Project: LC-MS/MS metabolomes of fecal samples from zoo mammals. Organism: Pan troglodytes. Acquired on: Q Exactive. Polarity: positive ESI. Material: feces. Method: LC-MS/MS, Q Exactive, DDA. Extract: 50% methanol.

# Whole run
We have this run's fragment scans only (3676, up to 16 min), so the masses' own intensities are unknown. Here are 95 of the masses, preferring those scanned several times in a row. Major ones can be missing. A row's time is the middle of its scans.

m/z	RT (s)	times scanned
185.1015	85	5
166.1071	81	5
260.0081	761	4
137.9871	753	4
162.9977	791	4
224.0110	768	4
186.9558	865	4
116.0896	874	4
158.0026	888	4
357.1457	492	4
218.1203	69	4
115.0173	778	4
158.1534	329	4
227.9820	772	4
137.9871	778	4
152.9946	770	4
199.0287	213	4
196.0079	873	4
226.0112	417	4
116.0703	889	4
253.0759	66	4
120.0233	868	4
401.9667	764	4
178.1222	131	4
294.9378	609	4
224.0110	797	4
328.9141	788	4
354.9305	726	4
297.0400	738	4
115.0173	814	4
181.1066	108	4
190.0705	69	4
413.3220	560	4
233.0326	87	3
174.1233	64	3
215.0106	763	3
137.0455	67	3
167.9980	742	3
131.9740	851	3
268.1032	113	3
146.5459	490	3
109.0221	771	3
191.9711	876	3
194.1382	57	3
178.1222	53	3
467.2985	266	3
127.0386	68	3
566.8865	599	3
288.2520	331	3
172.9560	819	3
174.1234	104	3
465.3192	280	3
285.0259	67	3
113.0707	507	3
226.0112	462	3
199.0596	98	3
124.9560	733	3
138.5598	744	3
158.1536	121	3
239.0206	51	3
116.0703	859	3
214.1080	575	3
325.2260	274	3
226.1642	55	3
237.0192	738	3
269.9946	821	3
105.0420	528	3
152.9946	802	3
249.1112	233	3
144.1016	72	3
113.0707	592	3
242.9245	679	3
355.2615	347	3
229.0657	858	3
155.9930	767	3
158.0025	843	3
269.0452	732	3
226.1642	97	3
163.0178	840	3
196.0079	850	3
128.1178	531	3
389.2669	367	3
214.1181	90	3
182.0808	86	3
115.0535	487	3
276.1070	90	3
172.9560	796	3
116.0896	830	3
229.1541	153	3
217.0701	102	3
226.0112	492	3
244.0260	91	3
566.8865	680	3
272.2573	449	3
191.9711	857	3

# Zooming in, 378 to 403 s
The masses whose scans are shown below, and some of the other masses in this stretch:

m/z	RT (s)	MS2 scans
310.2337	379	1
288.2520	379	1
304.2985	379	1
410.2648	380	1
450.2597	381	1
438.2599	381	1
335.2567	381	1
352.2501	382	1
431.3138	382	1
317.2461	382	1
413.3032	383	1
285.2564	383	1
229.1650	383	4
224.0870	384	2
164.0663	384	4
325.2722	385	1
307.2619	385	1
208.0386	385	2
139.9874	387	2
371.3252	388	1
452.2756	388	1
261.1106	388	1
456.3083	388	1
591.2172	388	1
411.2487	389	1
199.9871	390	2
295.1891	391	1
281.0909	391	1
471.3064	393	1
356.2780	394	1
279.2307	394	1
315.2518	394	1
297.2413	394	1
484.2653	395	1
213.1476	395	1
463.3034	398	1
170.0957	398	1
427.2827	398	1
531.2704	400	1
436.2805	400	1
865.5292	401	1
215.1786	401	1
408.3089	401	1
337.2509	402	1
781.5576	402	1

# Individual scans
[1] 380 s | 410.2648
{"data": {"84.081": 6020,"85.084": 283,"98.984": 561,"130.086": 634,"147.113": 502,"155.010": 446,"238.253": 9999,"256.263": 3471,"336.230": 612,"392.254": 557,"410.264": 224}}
Probably LPE O-14:1, C19H40NO6P, as [M+H]+. Estimated probability 0.88.
Assigned peaks:
84.081 = C5H10N+
98.984 = H4O4P+
130.086 = C6H12NO2+
155.010 = C3H8O5P+
238.253 = C16H32N+
256.263 = C16H34NO+
336.230 = C16H35NO4P+ loss of C3H6O2
392.254 = C19H39NO5P+ loss of H2O
410.264 = C19H41NO6P+ (precursor)

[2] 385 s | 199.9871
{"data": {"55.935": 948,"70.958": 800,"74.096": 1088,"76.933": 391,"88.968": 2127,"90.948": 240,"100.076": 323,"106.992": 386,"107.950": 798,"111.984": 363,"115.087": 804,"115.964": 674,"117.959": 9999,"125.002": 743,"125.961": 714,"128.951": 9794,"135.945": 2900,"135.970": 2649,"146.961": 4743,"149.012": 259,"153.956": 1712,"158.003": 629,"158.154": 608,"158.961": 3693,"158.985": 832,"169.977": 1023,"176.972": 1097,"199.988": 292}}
Likely inorganic or metal-containing ion. Estimated probability 0.80.

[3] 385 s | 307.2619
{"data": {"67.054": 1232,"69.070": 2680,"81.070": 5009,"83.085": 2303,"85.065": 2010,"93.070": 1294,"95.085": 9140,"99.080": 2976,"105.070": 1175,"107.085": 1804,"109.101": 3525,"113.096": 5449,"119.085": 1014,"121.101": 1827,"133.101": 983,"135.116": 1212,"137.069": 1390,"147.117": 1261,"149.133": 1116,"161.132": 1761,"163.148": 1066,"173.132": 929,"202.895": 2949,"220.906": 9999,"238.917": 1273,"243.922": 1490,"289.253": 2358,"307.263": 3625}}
The ion is C20H35O2+. Estimated probability 1.00.
Assigned peaks:
67.054 = C5H7+
69.070 = C5H9+
81.070 = C6H9+
83.085 = C6H11+
85.065 = C5H9O+
93.070 = C7H9+
95.085 = C7H11+
99.080 = C6H11O+
105.070 = C8H9+
107.085 = C8H11+
109.101 = C8H13+
113.096 = C7H13O+
119.085 = C9H11+
121.101 = C9H13+
133.101 = C10H13+
135.116 = C10H15+
147.117 = C11H15+
149.133 = C11H17+
161.132 = C12H17+
163.148 = C12H19+
289.253 = C20H33O+ loss of H2O
307.263 = C20H35O2+ (precursor)

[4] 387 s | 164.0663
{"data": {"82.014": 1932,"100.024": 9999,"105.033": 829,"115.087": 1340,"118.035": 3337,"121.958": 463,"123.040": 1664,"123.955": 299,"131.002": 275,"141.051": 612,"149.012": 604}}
Probably not a sample metabolite as such: magnesium adduct ion, MgC6H10N3O+. Estimated probability 0.56.

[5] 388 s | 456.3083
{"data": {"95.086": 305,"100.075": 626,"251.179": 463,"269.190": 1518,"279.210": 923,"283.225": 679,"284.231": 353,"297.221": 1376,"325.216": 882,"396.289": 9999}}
Losses from the precursor: C2H4O2 to 396.289. Formula candidates: C28H42NO4+ 0.77. The first would be C28H41NO4 as [M+H]+. Under C28H42NO4+: fragments: 396.289 C26H38NO2+, 325.216 C22H29O2+, 297.221 C21H29O+, 279.210 C21H27+, 269.190 C19H25O+, 251.179 C19H23+, 100.075 C5H10NO+. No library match.

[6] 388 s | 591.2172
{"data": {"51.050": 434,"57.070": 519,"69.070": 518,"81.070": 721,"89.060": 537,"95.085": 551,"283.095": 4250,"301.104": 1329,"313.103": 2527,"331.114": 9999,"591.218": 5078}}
C31H36NaO10+; most likely C31H36O10 as [M+Na]+. No structure assigned. Estimated probability 0.83.
Assigned peaks:
57.070 = C4H9+
69.070 = C5H9+
81.070 = C6H9+
89.060 = C4H9O2+
95.085 = C7H11+
283.095 = C15H16NaO4+
301.104 = C15H18NaO5+
313.103 = C16H18NaO5+
331.114 = C16H20NaO6+
591.218 = C31H36NaO10+ (precursor)

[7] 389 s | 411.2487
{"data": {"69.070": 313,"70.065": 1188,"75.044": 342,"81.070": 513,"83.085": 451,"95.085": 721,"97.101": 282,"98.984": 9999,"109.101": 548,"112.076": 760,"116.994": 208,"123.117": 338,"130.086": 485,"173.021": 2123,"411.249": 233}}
Small ions: 112.076 C6H10NO+, 109.101 C8H13+, 95.085 C7H11+, 81.070 C6H9+, 70.065 C4H8N+. No formula scored well. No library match.

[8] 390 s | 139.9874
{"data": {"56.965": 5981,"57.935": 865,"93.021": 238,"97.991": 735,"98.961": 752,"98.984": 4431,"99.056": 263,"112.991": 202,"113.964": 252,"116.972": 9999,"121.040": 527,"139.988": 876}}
Likely inorganic or metal-containing ion. Estimated probability 0.80.

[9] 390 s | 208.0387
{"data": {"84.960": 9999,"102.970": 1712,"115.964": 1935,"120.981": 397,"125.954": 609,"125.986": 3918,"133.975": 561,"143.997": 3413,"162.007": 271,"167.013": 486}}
Probably not a sample metabolite as such: calcium adduct ion, CaC7H10N3O2+. Estimated probability 0.80.

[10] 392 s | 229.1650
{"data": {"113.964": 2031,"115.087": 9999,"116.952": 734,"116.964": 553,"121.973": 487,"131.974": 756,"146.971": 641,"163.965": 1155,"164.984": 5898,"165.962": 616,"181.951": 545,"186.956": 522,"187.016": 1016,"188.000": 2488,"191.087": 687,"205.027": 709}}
The ion is C10H21N4O2+.

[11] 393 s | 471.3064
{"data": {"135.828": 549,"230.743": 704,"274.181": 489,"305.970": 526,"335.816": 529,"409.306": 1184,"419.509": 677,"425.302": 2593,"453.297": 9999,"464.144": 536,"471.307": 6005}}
Best ion formula, uncertain: C27H44NaO5+. Estimated probability 0.77.
Assigned peaks:
409.306 = C26H42NaO2+ loss of CH2O3
425.302 = C26H42NaO3+ loss of CH2O2
453.297 = C27H42NaO4+ loss of H2O
471.307 = C27H44NaO5+ (precursor)

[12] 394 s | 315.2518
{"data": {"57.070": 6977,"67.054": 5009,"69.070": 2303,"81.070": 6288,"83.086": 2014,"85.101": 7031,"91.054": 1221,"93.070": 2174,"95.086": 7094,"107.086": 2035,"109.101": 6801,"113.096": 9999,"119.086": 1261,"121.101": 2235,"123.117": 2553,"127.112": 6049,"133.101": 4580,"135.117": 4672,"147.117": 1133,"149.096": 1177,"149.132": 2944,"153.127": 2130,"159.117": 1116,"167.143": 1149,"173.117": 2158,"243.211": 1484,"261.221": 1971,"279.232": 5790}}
Tentatively the lipid FA 18:1;O2 (C18H34O4, [M+H]+). Estimated probability 0.67.
Assigned peaks:
57.070 = C4H9+
67.054 = C5H7+
69.070 = C5H9+
81.070 = C6H9+
83.086 = C6H11+
85.101 = C6H13+
91.054 = C7H7+
93.070 = C7H9+
95.086 = C7H11+
107.086 = C8H11+
109.101 = C8H13+
113.096 = C7H13O+
119.086 = C9H11+
121.101 = C9H13+
123.117 = C9H15+
127.112 = C8H15O+
133.101 = C10H13+
135.117 = C10H15+
147.117 = C11H15+
149.096 = C10H13O+
149.132 = C11H17+
153.127 = C10H17O+
159.117 = C12H15+
167.143 = C11H19O+
173.117 = C9H17O3+
243.211 = C18H27+
261.221 = C18H29O+ loss of 3 H2O
279.232 = C18H31O2+ loss of 2 H2O

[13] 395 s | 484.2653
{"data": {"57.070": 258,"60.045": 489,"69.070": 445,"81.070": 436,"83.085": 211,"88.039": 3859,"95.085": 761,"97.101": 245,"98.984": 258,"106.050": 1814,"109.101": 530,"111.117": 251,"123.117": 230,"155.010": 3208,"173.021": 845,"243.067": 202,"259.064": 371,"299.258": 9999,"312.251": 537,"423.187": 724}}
Tentatively the lipid LPS 15:0 (C21H42NO9P, [M+H]+). Estimated probability 0.59.
Assigned peaks:
60.045 = C2H6NO+
69.070 = C5H9+
81.070 = C6H9+
88.039 = C3H6NO2+
95.085 = C7H11+
106.050 = C3H8NO3+
109.101 = C8H13+
155.010 = C3H8O5P+
173.021 = C3H10O6P+
299.258 = C18H35O3+

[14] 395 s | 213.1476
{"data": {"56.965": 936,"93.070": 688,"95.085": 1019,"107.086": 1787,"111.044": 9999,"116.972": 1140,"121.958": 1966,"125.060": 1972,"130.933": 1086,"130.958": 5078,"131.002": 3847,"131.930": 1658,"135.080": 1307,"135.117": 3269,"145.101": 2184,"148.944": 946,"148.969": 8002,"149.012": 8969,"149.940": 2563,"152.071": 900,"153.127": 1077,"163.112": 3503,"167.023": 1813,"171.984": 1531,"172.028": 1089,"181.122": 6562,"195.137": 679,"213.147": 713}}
C12H21O3+; most likely C12H20O3 as [M+H]+. No structure assigned. Much of the strong signal is not assigned to this ion.

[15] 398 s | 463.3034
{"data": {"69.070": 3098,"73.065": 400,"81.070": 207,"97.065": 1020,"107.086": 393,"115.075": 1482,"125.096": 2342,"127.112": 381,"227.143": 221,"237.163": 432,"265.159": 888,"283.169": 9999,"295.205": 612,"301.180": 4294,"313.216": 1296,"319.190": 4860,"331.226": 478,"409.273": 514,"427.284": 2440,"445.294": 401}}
C27H43O6+; most likely C27H42O6 as [M+H]+. No structure assigned. Estimated probability 0.93.
Assigned peaks:
69.070 = C5H9+
73.065 = C4H9O+
97.065 = C6H9O+
115.075 = C6H11O2+
125.096 = C8H13O+
237.163 = C18H21+
301.180 = C19H25O3+
313.216 = C21H29O2+
319.190 = C19H27O4+
331.226 = C21H31O3+
409.273 = C27H37O3+ loss of 3 H2O
427.284 = C27H39O4+ loss of 2 H2O
445.294 = C27H41O5+ loss of H2O

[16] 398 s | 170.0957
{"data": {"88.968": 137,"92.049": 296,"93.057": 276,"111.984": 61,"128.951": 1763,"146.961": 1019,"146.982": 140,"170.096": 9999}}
The ion is C12H12N+.

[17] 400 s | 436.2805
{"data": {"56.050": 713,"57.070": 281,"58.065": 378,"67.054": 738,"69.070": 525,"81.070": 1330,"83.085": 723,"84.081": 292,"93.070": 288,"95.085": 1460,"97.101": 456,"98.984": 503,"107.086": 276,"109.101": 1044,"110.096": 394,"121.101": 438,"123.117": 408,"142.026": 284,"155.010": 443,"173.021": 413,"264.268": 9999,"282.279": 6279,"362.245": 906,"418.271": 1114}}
Probably LPE O-16:2, C21H42NO6P, as [M+H]+. Estimated probability 0.75.
Assigned peaks:
56.050 = C3H6N+
67.054 = C5H7+
69.070 = C5H9+
81.070 = C6H9+
83.085 = C6H11+
95.085 = C7H11+
97.101 = C7H13+
98.984 = H4O4P+
109.101 = C8H13+
121.101 = C9H13+
123.117 = C9H15+
155.010 = C3H8O5P+
173.021 = C3H10O6P+
264.268 = C18H34N+
282.279 = C18H36NO+
362.245 = C18H37NO4P+ loss of C3H6O2
418.271 = C21H41NO5P+ loss of H2O

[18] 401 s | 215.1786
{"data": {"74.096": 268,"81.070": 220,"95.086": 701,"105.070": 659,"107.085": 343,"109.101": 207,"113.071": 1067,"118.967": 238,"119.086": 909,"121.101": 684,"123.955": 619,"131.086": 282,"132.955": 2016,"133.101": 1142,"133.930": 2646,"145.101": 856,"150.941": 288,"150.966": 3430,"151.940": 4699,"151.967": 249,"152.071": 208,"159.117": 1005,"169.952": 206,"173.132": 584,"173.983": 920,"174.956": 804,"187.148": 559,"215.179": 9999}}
The ion is C16H23+. This scan alone may not settle the call. Much of the strong signal is not assigned to this ion.

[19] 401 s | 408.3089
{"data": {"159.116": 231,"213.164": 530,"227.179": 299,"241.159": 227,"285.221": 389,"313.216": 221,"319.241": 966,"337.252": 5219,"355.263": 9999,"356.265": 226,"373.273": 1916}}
C24H42NO4+; most likely C24H38O4 as [M+NH4]+. No structure assigned. Estimated probability 0.94. Likely class: Steroids and steroid derivatives.
Assigned peaks:
213.164 = C16H21+
319.241 = C24H31+
337.252 = C24H33O+
355.263 = C24H35O2+ loss of 2 H2O + NH3
373.273 = C24H37O3+ loss of H2O + NH3
Possible structures for C24H38O4 [M+NH4]+ (probability):
12alpha-hydroxy-3-oxo-5beta-cholan-24-oate, CC(CCC(=O)O)C1CCC2C3CCC4CC(=O)CCC4(C)C3CC(O)C12C: 0.28
7alpha-hydroxy-3-oxo-5beta-cholan-24-oate, CC(CCC(=O)O)C1CCC2C3C(O)CC4CC(=O)CCC4(C)C3CCC12C: 0.21
CC(CCC(=O)O)C1CCC2C3CC(=O)C4CC(O)CCC4(C)C3CCC12C: 0.03
none of these: 0.48

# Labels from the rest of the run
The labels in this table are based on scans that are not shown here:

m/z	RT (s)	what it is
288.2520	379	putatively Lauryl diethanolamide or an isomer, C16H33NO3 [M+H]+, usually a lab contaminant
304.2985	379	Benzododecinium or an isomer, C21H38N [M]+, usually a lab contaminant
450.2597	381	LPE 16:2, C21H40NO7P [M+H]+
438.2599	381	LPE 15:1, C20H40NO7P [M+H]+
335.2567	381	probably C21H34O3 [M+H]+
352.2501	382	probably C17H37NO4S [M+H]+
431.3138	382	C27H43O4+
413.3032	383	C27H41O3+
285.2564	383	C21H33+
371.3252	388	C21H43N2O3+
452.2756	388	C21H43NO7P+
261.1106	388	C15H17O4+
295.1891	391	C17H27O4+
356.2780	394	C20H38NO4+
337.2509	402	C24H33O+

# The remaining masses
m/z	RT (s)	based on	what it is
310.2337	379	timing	probably [M+Na]+ of the molecule that gives 288.2520 (putatively Lauryl diethanolamide or an isomer), usually a lab contaminant
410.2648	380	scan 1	likely LPE O-14:1, C19H40NO6P [M+H]+
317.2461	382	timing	probably [M+H-H2O]+ of the molecule that gives 335.2567 (C21H34O3)
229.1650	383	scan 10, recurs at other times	probably C10H21N4O2+ (perhaps background, or a peak's tail)
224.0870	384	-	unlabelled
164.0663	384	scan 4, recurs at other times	probably a magnesium adduct ion (perhaps background, or a peak's tail)
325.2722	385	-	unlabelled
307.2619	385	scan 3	C20H35O2+
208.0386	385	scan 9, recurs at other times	probably a calcium adduct ion (perhaps background, or a peak's tail)
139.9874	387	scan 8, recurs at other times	probably an inorganic or metal-containing ion (perhaps background, or a peak's tail)
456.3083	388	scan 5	unlabelled
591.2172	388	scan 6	probably C31H36O10 [M+Na]+
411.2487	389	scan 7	unlabelled
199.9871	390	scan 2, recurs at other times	probably an inorganic or metal-containing ion (perhaps background, or a peak's tail)
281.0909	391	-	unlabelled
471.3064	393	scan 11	tentatively C27H44NaO5+
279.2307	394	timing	probably [M+H-2H2O]+ of the molecule that gives 315.2518 (tentatively FA 18:1;O2)
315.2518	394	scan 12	tentatively FA 18:1;O2, C18H34O4 [M+H]+
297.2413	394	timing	probably [M+H-H2O]+ of the molecule that gives 315.2518 (tentatively FA 18:1;O2)
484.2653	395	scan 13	tentatively LPS 15:0, C21H42NO9P [M+H]+
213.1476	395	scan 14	probably C12H20O3 [M+H]+ (the spectrum may be mixed)
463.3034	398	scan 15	probably C27H42O6 [M+H]+
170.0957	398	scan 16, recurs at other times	probably C12H12N+ (perhaps background, or a peak's tail)
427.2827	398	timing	probably [M+H-2H2O]+ of the molecule that gives 463.3034 (C27H42O6)
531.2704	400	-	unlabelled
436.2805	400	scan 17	likely LPE O-16:2, C21H42NO6P [M+H]+
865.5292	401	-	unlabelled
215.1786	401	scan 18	probably C16H23+ (the spectrum may be mixed)
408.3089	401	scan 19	probably C24H38O4 [M+NH4]+
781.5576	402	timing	probably [2M+H]+ of the molecule that gives 408.3089 (C24H38O4)

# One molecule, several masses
- At 379 s, 2 masses probably come from one molecule, putatively Lauryl diethanolamide or an isomer (C16H33NO3), usually a lab contaminant: 288.2520 [M+H]+ and 310.2337 [M+Na]+.
- At 381 s, 2 masses probably come from one molecule, C21H34O3: 335.2567 [M+H]+ and 317.2461 [M+H-H2O]+.
- At 394 s, 3 masses probably come from one molecule, tentatively FA 18:1;O2 (C18H34O4): 315.2518 [M+H]+, 297.2413 [M+H-H2O]+ and 279.2307 [M+H-2H2O]+.
- At 398 s, 2 masses probably come from one molecule, C27H42O6: 463.3034 [M+H]+ and 427.2827 [M+H-2H2O]+.
- At 401 s, 2 masses probably come from one molecule, C24H38O4: 408.3089 [M+NH4]+ and 781.5576 [2M+H]+.